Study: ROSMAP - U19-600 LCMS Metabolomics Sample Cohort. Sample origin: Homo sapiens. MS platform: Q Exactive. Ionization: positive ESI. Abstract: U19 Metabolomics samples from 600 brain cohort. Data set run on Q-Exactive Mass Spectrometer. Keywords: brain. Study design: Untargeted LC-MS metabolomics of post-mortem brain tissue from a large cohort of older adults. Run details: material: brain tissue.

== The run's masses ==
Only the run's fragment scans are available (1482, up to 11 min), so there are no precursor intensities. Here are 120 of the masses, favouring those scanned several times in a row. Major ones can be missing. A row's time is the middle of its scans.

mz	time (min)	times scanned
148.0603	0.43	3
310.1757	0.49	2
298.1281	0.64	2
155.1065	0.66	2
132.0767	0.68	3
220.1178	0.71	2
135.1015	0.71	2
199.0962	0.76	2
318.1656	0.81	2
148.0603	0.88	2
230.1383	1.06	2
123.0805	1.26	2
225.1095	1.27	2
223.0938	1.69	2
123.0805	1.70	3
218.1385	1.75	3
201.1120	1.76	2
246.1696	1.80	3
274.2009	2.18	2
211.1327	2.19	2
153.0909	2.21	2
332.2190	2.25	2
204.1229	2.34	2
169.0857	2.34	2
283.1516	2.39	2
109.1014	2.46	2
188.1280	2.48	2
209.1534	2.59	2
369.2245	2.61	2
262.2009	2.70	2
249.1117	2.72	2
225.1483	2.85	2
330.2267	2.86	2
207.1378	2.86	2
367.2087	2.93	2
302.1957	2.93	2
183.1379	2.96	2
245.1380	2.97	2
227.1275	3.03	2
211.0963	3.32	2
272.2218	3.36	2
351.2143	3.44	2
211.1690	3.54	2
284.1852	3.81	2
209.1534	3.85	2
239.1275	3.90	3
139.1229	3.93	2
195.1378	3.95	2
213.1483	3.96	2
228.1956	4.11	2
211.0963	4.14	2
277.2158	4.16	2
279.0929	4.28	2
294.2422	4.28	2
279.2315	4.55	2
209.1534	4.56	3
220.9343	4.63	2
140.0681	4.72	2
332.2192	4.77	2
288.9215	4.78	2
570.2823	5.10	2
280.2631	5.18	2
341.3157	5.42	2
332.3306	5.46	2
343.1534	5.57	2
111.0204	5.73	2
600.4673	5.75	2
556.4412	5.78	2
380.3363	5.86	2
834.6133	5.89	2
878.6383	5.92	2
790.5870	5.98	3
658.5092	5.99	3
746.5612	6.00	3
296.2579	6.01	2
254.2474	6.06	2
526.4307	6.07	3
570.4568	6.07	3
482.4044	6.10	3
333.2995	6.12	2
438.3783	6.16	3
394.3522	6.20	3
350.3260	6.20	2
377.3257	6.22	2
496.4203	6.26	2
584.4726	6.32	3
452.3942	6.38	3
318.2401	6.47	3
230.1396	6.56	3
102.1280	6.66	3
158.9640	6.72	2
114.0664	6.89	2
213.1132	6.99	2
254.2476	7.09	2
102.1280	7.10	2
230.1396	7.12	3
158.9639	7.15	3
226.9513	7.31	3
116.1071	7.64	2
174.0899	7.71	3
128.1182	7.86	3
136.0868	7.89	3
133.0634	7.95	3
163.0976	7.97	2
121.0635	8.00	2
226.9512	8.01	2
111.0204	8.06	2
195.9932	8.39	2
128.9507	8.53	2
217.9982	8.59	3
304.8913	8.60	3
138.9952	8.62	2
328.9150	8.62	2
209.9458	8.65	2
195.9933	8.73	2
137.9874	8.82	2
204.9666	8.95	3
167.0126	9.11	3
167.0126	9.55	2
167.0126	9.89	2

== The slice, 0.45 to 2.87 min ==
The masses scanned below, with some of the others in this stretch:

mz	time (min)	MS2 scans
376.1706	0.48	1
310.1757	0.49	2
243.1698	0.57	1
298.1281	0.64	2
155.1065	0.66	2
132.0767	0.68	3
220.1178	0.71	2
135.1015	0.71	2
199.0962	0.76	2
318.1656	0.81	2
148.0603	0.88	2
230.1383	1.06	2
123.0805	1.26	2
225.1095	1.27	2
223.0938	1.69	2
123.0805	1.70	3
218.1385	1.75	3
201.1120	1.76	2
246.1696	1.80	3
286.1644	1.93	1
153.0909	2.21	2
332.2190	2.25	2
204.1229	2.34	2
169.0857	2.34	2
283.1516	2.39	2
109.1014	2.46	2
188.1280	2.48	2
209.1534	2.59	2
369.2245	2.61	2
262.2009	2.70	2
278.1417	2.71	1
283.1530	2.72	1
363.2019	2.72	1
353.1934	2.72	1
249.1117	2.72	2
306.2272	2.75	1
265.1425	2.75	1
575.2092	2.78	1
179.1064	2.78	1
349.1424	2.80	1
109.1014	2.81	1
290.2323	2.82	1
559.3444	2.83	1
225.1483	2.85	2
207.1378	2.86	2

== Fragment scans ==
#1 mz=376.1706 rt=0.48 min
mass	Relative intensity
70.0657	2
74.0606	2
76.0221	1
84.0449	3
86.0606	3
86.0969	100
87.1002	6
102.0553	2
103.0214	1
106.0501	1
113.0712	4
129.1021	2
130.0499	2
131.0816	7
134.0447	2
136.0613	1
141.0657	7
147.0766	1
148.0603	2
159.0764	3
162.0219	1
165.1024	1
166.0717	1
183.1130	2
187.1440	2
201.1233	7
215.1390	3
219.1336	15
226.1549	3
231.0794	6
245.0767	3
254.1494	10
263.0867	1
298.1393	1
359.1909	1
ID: Best ion formula, uncertain: C15H26N3O8+. (p = 0.53).
Candidates for C15H25N3O8 [M+H]+, with the chance of each:
  Leu-Asp-Glu, CC(C)CC(N)C(=O)NC(CC(=O)O)C(=O)NC(CCC(=O)O)C(=O)O: 0.14
  Leu-Glu-Asp, CC(C)CC(N)C(=O)NC(CCC(=O)O)C(=O)NC(CC(=O)O)C(=O)O: 0.07
  Ile-Asp-Glu, CCC(C)C(N)C(=O)NC(CC(=O)O)C(=O)NC(CCC(=O)O)C(=O)O: 0.05
  Ile-Glu-Asp, CCC(C)C(N)C(=O)NC(CCC(=O)O)C(=O)NC(CC(=O)O)C(=O)O: 0.03
  none of these: 0.71
Assigned peaks:
  m/z 254.1494 C12H20N3O3+
  m/z 219.1336 C9H19N2O4+
  m/z 201.1233 C9H17N2O3+
  m/z 141.0657 C6H9N2O2+
  m/z 131.0816 C5H11N2O2+
  m/z 113.0712 C5H9N2O+
  m/z 86.0969 C5H12N+

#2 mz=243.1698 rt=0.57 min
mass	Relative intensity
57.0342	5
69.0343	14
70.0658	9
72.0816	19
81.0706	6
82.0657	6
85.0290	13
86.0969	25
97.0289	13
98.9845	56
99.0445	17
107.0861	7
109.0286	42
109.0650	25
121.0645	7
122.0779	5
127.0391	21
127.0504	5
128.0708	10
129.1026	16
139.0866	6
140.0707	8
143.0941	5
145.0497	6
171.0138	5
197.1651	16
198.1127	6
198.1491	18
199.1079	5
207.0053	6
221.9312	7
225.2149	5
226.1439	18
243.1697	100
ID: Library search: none. Formula: undetermined. Mass differences fit NH3 to 226.1439, CH3NO to 198.1491, C2H7N to 198.1127, CH2O2 to 197.1651. By mass alone: 140.0707 C7H10NO2+, 139.0866 C7H11N2O+, 129.1026 C6H13N2O+, 128.0708 C6H10NO2+, 127.0504 C5H7N2O2+, 127.0391 C6H7O3+, 121.0645 C8H9O+, 109.0650 C7H9O+, 107.0861 C8H11+, 99.0445 C5H7O2+, 97.0289 C5H5O2+, 86.0969 C5H12N+, 82.0657 C5H8N+.

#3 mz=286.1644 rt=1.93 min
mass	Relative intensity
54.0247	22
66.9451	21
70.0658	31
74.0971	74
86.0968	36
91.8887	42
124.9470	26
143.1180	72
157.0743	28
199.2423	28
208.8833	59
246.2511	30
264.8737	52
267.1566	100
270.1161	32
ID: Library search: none. Formula: undetermined. By mass alone: 143.1180 C7H15N2O+, 86.0968 C5H12N+.

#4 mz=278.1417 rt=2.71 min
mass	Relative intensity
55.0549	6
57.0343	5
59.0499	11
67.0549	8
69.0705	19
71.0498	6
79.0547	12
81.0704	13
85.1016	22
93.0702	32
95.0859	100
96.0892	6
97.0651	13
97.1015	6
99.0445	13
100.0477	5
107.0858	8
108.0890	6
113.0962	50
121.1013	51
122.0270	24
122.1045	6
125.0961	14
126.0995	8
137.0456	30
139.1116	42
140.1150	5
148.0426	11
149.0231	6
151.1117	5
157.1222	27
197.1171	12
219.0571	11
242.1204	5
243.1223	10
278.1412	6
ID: Likely formula C12H23NO4S ([M+H]+, ion C12H24NO4S+). (p = 0.73).
Candidates for C12H23NO4S [M+H]+, with the chance of each:
  S-(4-hydroxynonanal-3-yl)-cysteine, CCCCCC(O)C(CC=O)SCC(N)C(=O)O: 0.08
  CCCCCCC(O)CC(=O)NC(CS)C(=O)O (in silico): 0.03
  none of these: 0.89
Assigned peaks:
  m/z 278.1412 C12H24NO4S+ (precursor)
  m/z 242.1204 C12H20NO2S+ (2 H2O lost)
  m/z 197.1171 C11H17O3+
  m/z 157.1222 C9H17O2+
  m/z 151.1117 C10H15O+
  m/z 148.0426 C5H10NO2S+
  m/z 139.1116 C9H15O+
  m/z 125.0961 C8H13O+
  m/z 122.0270 C3H8NO2S+
  m/z 121.1013 C9H13+
  m/z 113.0962 C7H13O+
  m/z 107.0858 C8H11+
  m/z 99.0445 C5H7O2+
  m/z 97.1015 C7H13+
  m/z 97.0651 C6H9O+
  m/z 95.0859 C7H11+
  m/z 93.0702 C7H9+
  m/z 85.1016 C6H13+
  m/z 81.0704 C6H9+
  m/z 79.0547 C6H7+
  m/z 71.0498 C4H7O+
  m/z 69.0705 C5H9+
  m/z 67.0549 C5H7+
  m/z 59.0499 C3H7O+
  m/z 57.0343 C3H5O+
  m/z 55.0549 C4H7+

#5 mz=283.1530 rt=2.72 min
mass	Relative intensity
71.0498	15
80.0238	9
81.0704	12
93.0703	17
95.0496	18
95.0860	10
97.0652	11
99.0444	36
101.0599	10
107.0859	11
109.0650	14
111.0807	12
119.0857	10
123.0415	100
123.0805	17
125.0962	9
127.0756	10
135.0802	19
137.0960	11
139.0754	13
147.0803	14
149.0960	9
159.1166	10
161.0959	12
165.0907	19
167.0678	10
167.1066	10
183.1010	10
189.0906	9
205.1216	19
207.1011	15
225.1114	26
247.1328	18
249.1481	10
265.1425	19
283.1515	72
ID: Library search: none. Formula: undetermined. Mass differences fit H2O to 265.1425, 2 H2O to 247.1328, C6H10O4 to 137.0960. By mass alone: 161.0959 C11H13O+, 159.1166 C12H15+, 149.0960 C10H13O+, 147.0803 C10H11O+, 139.0754 C8H11O2+, 137.0960 C9H13O+, 135.0802 C9H11O+, 127.0756 C7H11O2+, 125.0962 C8H13O+, 123.0805 C8H11O+, 119.0857 C9H11+, 111.0807 C7H11O+, 109.0650 C7H9O+, 107.0859 C8H11+, 101.0599 C5H9O2+, 99.0444 C5H7O2+, 97.0652 C6H9O+, 95.0860 C7H11+, 95.0496 C6H7O+, 93.0703 C7H9+, 81.0704 C6H9+.

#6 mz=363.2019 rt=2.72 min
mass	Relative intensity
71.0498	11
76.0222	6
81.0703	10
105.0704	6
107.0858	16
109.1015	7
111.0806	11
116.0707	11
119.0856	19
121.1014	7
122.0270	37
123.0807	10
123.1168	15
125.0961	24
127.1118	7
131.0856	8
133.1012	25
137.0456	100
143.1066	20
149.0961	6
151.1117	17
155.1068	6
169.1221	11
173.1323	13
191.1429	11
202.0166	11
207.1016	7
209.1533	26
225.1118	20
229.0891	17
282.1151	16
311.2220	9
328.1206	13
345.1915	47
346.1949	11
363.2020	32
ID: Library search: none. Formula: undetermined. Mass differences fit H2O to 345.1915. By mass alone: 169.1221 C10H17O2+, 155.1068 C9H15O2+, 151.1117 C10H15O+, 149.0961 C10H13O+, 143.1066 C8H15O2+, 137.0456 C5H5N4O+, 133.1012 C10H13+, 131.0856 C10H11+, 127.1118 C8H15O+, 125.0961 C8H13O+, 123.1168 C9H15+, 123.0807 C8H11O+, 121.1014 C9H13+, 119.0856 C9H11+, 116.0707 C5H10NO2+, 111.0806 C7H11O+, 109.1015 C8H13+, 107.0858 C8H11+, 105.0704 C8H9+, 81.0703 C6H9+.

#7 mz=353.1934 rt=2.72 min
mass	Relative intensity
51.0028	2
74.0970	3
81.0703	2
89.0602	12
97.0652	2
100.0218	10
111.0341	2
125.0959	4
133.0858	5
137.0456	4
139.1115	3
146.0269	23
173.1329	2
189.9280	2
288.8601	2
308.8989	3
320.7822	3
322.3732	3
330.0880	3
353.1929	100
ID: Best ion formula, uncertain: C17H30NaO6+. A better scan would help confirm this.

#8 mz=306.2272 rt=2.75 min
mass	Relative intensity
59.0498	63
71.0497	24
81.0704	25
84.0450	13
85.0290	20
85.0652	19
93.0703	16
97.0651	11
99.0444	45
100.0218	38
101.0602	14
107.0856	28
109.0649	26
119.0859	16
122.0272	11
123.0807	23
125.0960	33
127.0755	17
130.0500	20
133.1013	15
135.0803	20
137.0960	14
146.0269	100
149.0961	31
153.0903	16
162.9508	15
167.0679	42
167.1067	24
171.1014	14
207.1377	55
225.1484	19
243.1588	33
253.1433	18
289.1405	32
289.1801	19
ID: Best ion formula, uncertain: C15H32NO5+. A better scan would help confirm this. (p = 0.83).
Assigned peaks:
  m/z 243.1588 C13H23O4+
  m/z 225.1484 C13H21O3+
  m/z 207.1377 C13H19O2+
  m/z 167.1067 C10H15O2+
  m/z 153.0903 C9H13O2+
  m/z 149.0961 C10H13O+
  m/z 137.0960 C9H13O+
  m/z 135.0803 C9H11O+
  m/z 133.1013 C10H13+
  m/z 130.0500 C5H8NO3+
  m/z 127.0755 C7H11O2+
  m/z 125.0960 C8H13O+
  m/z 123.0807 C8H11O+
  m/z 119.0859 C9H11+
  m/z 109.0649 C7H9O+
  m/z 107.0856 C8H11+
  m/z 101.0602 C5H9O2+
  m/z 99.0444 C5H7O2+
  m/z 97.0651 C6H9O+
  m/z 93.0703 C7H9+
  m/z 85.0652 C5H9O+
  m/z 85.0290 C4H5O2+
  m/z 84.0450 C4H6NO+
  m/z 81.0704 C6H9+
  m/z 71.0497 C4H7O+
  m/z 59.0498 C3H7O+

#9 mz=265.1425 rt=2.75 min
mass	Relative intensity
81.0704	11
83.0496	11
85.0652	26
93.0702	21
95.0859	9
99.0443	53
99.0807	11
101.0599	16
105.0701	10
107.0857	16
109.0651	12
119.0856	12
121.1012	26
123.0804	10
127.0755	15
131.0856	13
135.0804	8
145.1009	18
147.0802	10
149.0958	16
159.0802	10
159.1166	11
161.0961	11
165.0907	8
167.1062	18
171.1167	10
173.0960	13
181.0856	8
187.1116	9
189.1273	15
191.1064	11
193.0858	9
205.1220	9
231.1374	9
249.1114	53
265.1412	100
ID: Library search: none. Formula: undetermined. Mass differences fit C2H4O2 to 205.1220, C6H10O4 to 119.0856. By mass alone: 171.1167 C13H15+, 159.1166 C12H15+, 149.0958 C10H13O+, 147.0802 C10H11O+, 145.1009 C11H13+, 135.0804 C9H11O+, 131.0856 C10H11+, 127.0755 C7H11O2+, 123.0804 C8H11O+, 121.1012 C9H13+, 119.0856 C9H11+, 109.0651 C7H9O+, 107.0857 C8H11+, 105.0701 C8H9+, 101.0599 C5H9O2+, 99.0807 C6H11O+, 99.0443 C5H7O2+, 95.0859 C7H11+, 93.0702 C7H9+, 85.0652 C5H9O+, 83.0496 C5H7O+, 81.0704 C6H9+.

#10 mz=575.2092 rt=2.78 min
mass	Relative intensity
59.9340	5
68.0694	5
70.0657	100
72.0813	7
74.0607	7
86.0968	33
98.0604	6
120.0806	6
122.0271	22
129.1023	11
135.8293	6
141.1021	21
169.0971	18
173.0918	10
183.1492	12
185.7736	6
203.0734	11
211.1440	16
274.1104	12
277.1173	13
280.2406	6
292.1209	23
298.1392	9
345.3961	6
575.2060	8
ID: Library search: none. Formula: undetermined. By mass alone: 173.0918 C7H13N2O3+, 169.0971 C8H13N2O2+, 141.1021 C7H13N2O+, 129.1023 C6H13N2O+, 120.0806 C8H10N+, 98.0604 C5H8NO+, 86.0968 C5H12N+, 72.0813 C4H10N+.

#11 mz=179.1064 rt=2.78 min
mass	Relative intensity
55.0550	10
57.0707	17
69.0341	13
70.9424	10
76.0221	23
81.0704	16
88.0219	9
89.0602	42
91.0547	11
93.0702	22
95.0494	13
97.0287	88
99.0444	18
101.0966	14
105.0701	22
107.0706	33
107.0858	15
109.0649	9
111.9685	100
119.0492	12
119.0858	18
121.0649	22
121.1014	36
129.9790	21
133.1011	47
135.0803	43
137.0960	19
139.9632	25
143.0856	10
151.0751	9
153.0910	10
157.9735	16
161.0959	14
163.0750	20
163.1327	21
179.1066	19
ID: Composition C11H15O2+; not identified further. (p = 0.99).
Assigned peaks:
  m/z 179.1066 C11H15O2+ (precursor)
  m/z 163.0750 C10H11O2+ (CH4 lost)
  m/z 161.0959 C11H13O+ (H2O lost)
  m/z 153.0910 C9H13O2+ (C2H2 lost)
  m/z 151.0751 C9H11O2+ (C2H4 lost)
  m/z 143.0856 C11H11+ (2 H2O lost)
  m/z 137.0960 C9H13O+ (C2H2O lost)
  m/z 135.0803 C9H11O+ (C2H4O lost)
  m/z 133.1011 C10H13+ (CH2O2 lost)
  m/z 121.1014 C9H13+ (C2H2O2 lost)
  m/z 121.0649 C8H9O+ (C3H6O lost)
  m/z 119.0858 C9H11+ (C2H4O2 lost)
  m/z 119.0492 C8H7O+ (C3H8O lost)
  m/z 109.0649 C7H9O+ (C4H6O lost)
  m/z 107.0858 C8H11+ (C3H4O2 lost)
  m/z 105.0701 C8H9+ (C3H6O2 lost)
  m/z 99.0444 C5H7O2+ (C6H8 lost)
  m/z 97.0287 C5H5O2+ (C6H10 lost)
  m/z 95.0494 C6H7O+ (C5H8O lost)
  m/z 93.0702 C7H9+ (C4H6O2 lost)
  m/z 91.0547 C7H7+ (C4H8O2 lost)
  m/z 81.0704 C6H9+ (C5H6O2 lost)
  m/z 69.0341 C4H5O+
  m/z 57.0707 C4H9+
  m/z 55.0550 C4H7+

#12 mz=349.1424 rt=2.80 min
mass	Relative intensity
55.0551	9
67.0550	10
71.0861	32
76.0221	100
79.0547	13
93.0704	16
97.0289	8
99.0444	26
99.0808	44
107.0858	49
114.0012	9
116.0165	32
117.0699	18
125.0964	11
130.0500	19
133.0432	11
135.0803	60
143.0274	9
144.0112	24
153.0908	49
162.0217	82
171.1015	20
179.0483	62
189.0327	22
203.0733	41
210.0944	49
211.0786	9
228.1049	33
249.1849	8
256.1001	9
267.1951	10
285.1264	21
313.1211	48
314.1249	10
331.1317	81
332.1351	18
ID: Likely formula C14H24N2O6S ([M+H]+, ion C14H25N2O6S+). (p = 0.90). Class: Carboxylic acids and derivatives.
Candidates for C14H24N2O6S [M+H]+, with the chance of each:
  CCCCCC(=O)C(CC(=O)O)SCC(N)C(=O)NCC(=O)O (in silico): 0.10
  none of these: 0.90
Assigned peaks:
  m/z 331.1317 C14H23N2O5S+ (H2O lost)
  m/z 313.1211 C14H21N2O4S+ (2 H2O lost)
  m/z 285.1264 C13H21N2O3S+ (CH2O2 + H2O lost)
  m/z 256.1001 C12H18NO3S+ (C2H7NO3 lost)
  m/z 228.1049 C11H18NO2S+
  m/z 211.0786 C11H15O2S+
  m/z 210.0944 C11H16NOS+
  m/z 203.0733 C9H15O3S+
  m/z 189.0327 C6H9N2O3S+
  m/z 179.0483 C5H11N2O3S+
  m/z 171.1015 C9H15O3+
  m/z 162.0217 C5H8NO3S+
  m/z 153.0908 C9H13O2+
  m/z 144.0112 C5H6NO2S+
  m/z 143.0274 C5H7N2OS+
  m/z 135.0803 C9H11O+
  m/z 133.0432 C4H9N2OS+
  m/z 130.0500 C5H8NO3+
  m/z 125.0964 C8H13O+
  m/z 117.0699 C9H9+
  m/z 116.0165 C4H6NOS+
  m/z 114.0012 C4H4NOS+
  m/z 107.0858 C8H11+
  m/z 99.0808 C6H11O+
  m/z 99.0444 C5H7O2+
  m/z 97.0289 C5H5O2+
  m/z 93.0704 C7H9+
  m/z 79.0547 C6H7+
  m/z 76.0221 C2H6NS+
  m/z 71.0861 C5H11+
  m/z 67.0550 C5H7+
  m/z 55.0551 C4H7+

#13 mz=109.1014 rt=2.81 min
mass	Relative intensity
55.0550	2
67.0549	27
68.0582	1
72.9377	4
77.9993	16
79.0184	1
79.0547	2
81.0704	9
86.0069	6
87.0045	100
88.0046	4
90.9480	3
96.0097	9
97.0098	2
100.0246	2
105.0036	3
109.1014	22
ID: Composition C8H13+; not identified further. A better scan would help confirm this. Some main peaks are unassigned, so the spectrum may be mixed.

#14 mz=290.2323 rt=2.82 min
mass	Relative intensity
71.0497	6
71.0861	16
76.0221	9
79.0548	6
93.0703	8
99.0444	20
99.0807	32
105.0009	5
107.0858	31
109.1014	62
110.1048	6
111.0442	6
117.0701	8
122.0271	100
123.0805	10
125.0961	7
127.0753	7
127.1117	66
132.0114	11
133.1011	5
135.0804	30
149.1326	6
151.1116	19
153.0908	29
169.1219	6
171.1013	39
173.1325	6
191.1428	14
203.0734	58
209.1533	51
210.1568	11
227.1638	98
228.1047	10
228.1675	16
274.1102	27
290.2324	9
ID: Likely formula C15H28O4 ([M+NH4]+, ion C15H32NO4+). (p = 0.83).
Assigned peaks:
  m/z 290.2324 C15H32NO4+ (precursor)
  m/z 227.1638 C13H23O3+
  m/z 209.1533 C13H21O2+
  m/z 191.1428 C13H19O+
  m/z 173.1325 C13H17+
  m/z 153.0908 C9H13O2+
  m/z 151.1116 C10H15O+
  m/z 149.1326 C11H17+
  m/z 135.0804 C9H11O+
  m/z 133.1011 C10H13+
  m/z 127.1117 C8H15O+
  m/z 127.0753 C7H11O2+
  m/z 125.0961 C8H13O+
  m/z 123.0805 C8H11O+
  m/z 117.0701 C9H9+
  m/z 111.0442 C6H7O2+
  m/z 109.1014 C8H13+
  m/z 107.0858 C8H11+
  m/z 99.0807 C6H11O+
  m/z 99.0444 C5H7O2+
  m/z 93.0703 C7H9+
  m/z 79.0548 C6H7+
  m/z 71.0861 C5H11+
  m/z 71.0497 C4H7O+

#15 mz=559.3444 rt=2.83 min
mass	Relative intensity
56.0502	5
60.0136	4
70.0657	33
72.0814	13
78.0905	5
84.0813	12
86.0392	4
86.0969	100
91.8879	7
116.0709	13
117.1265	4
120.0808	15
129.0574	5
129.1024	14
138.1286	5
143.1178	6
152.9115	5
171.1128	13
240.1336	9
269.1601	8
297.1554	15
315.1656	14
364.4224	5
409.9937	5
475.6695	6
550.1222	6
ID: Likely formula C25H46N6O8 ([M+H]+, ion C25H47N6O8+). A better scan would help confirm this. (p = 0.85).
Assigned peaks:
  m/z 269.1601 C11H25O7+
  m/z 171.1128 C8H15N2O2+
  m/z 143.1178 C7H15N2O+
  m/z 138.1286 C9H16N+
  m/z 129.1024 C6H13N2O+
  m/z 120.0808 C8H10N+
  m/z 116.0709 C5H10NO2+
  m/z 86.0969 C5H12N+
  m/z 84.0813 C5H10N+
  m/z 72.0814 C4H10N+
  m/z 70.0657 C4H8N+
  m/z 56.0502 C3H6N+

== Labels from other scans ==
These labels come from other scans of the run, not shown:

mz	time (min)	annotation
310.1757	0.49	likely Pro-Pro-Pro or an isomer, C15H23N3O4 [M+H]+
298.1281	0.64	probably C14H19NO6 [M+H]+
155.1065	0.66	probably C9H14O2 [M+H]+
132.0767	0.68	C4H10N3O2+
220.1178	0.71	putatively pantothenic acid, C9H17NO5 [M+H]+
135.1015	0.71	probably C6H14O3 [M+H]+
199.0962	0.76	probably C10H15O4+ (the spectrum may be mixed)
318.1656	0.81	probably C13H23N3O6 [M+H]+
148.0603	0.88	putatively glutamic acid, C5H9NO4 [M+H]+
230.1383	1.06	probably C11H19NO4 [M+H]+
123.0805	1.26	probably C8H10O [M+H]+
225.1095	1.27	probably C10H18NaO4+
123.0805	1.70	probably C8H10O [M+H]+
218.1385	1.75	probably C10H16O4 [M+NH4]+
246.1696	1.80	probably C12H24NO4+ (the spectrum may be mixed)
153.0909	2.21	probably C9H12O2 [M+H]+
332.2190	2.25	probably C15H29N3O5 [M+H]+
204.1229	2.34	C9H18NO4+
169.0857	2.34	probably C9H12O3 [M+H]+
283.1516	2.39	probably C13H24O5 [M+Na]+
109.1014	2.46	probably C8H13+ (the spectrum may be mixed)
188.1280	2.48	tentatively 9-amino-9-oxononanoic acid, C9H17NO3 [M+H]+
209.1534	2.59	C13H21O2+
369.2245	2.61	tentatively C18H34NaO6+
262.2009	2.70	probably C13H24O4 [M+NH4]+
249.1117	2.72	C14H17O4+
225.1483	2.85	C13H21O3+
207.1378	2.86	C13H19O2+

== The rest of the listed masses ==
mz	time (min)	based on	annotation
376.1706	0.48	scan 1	tentatively C15H26N3O8+
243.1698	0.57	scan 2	unknown
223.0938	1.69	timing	probably [M+Na]+ of the molecule that gives 218.1385 (C10H16O4)
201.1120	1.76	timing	probably [M+H]+ of the molecule that gives 218.1385 (C10H16O4)
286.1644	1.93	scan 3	unknown
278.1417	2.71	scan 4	probably C12H23NO4S [M+H]+
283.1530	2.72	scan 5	unknown
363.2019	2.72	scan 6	unknown
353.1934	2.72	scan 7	tentatively C17H30NaO6+
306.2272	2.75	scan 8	tentatively C15H32NO5+
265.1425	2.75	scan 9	unknown
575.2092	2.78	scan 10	unknown
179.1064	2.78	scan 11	C11H15O2+
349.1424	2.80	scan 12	probably C14H24N2O6S [M+H]+
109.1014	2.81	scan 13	probably C8H13+ (the spectrum may be mixed)
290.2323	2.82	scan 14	probably C15H28O4 [M+NH4]+
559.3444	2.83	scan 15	probably C25H46N6O8 [M+H]+

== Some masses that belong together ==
- At 1.75 min, 3 masses probably come from one molecule, C10H16O4: 218.1385 [M+NH4]+, 201.1120 [M+H]+ and 223.0938 [M+Na]+.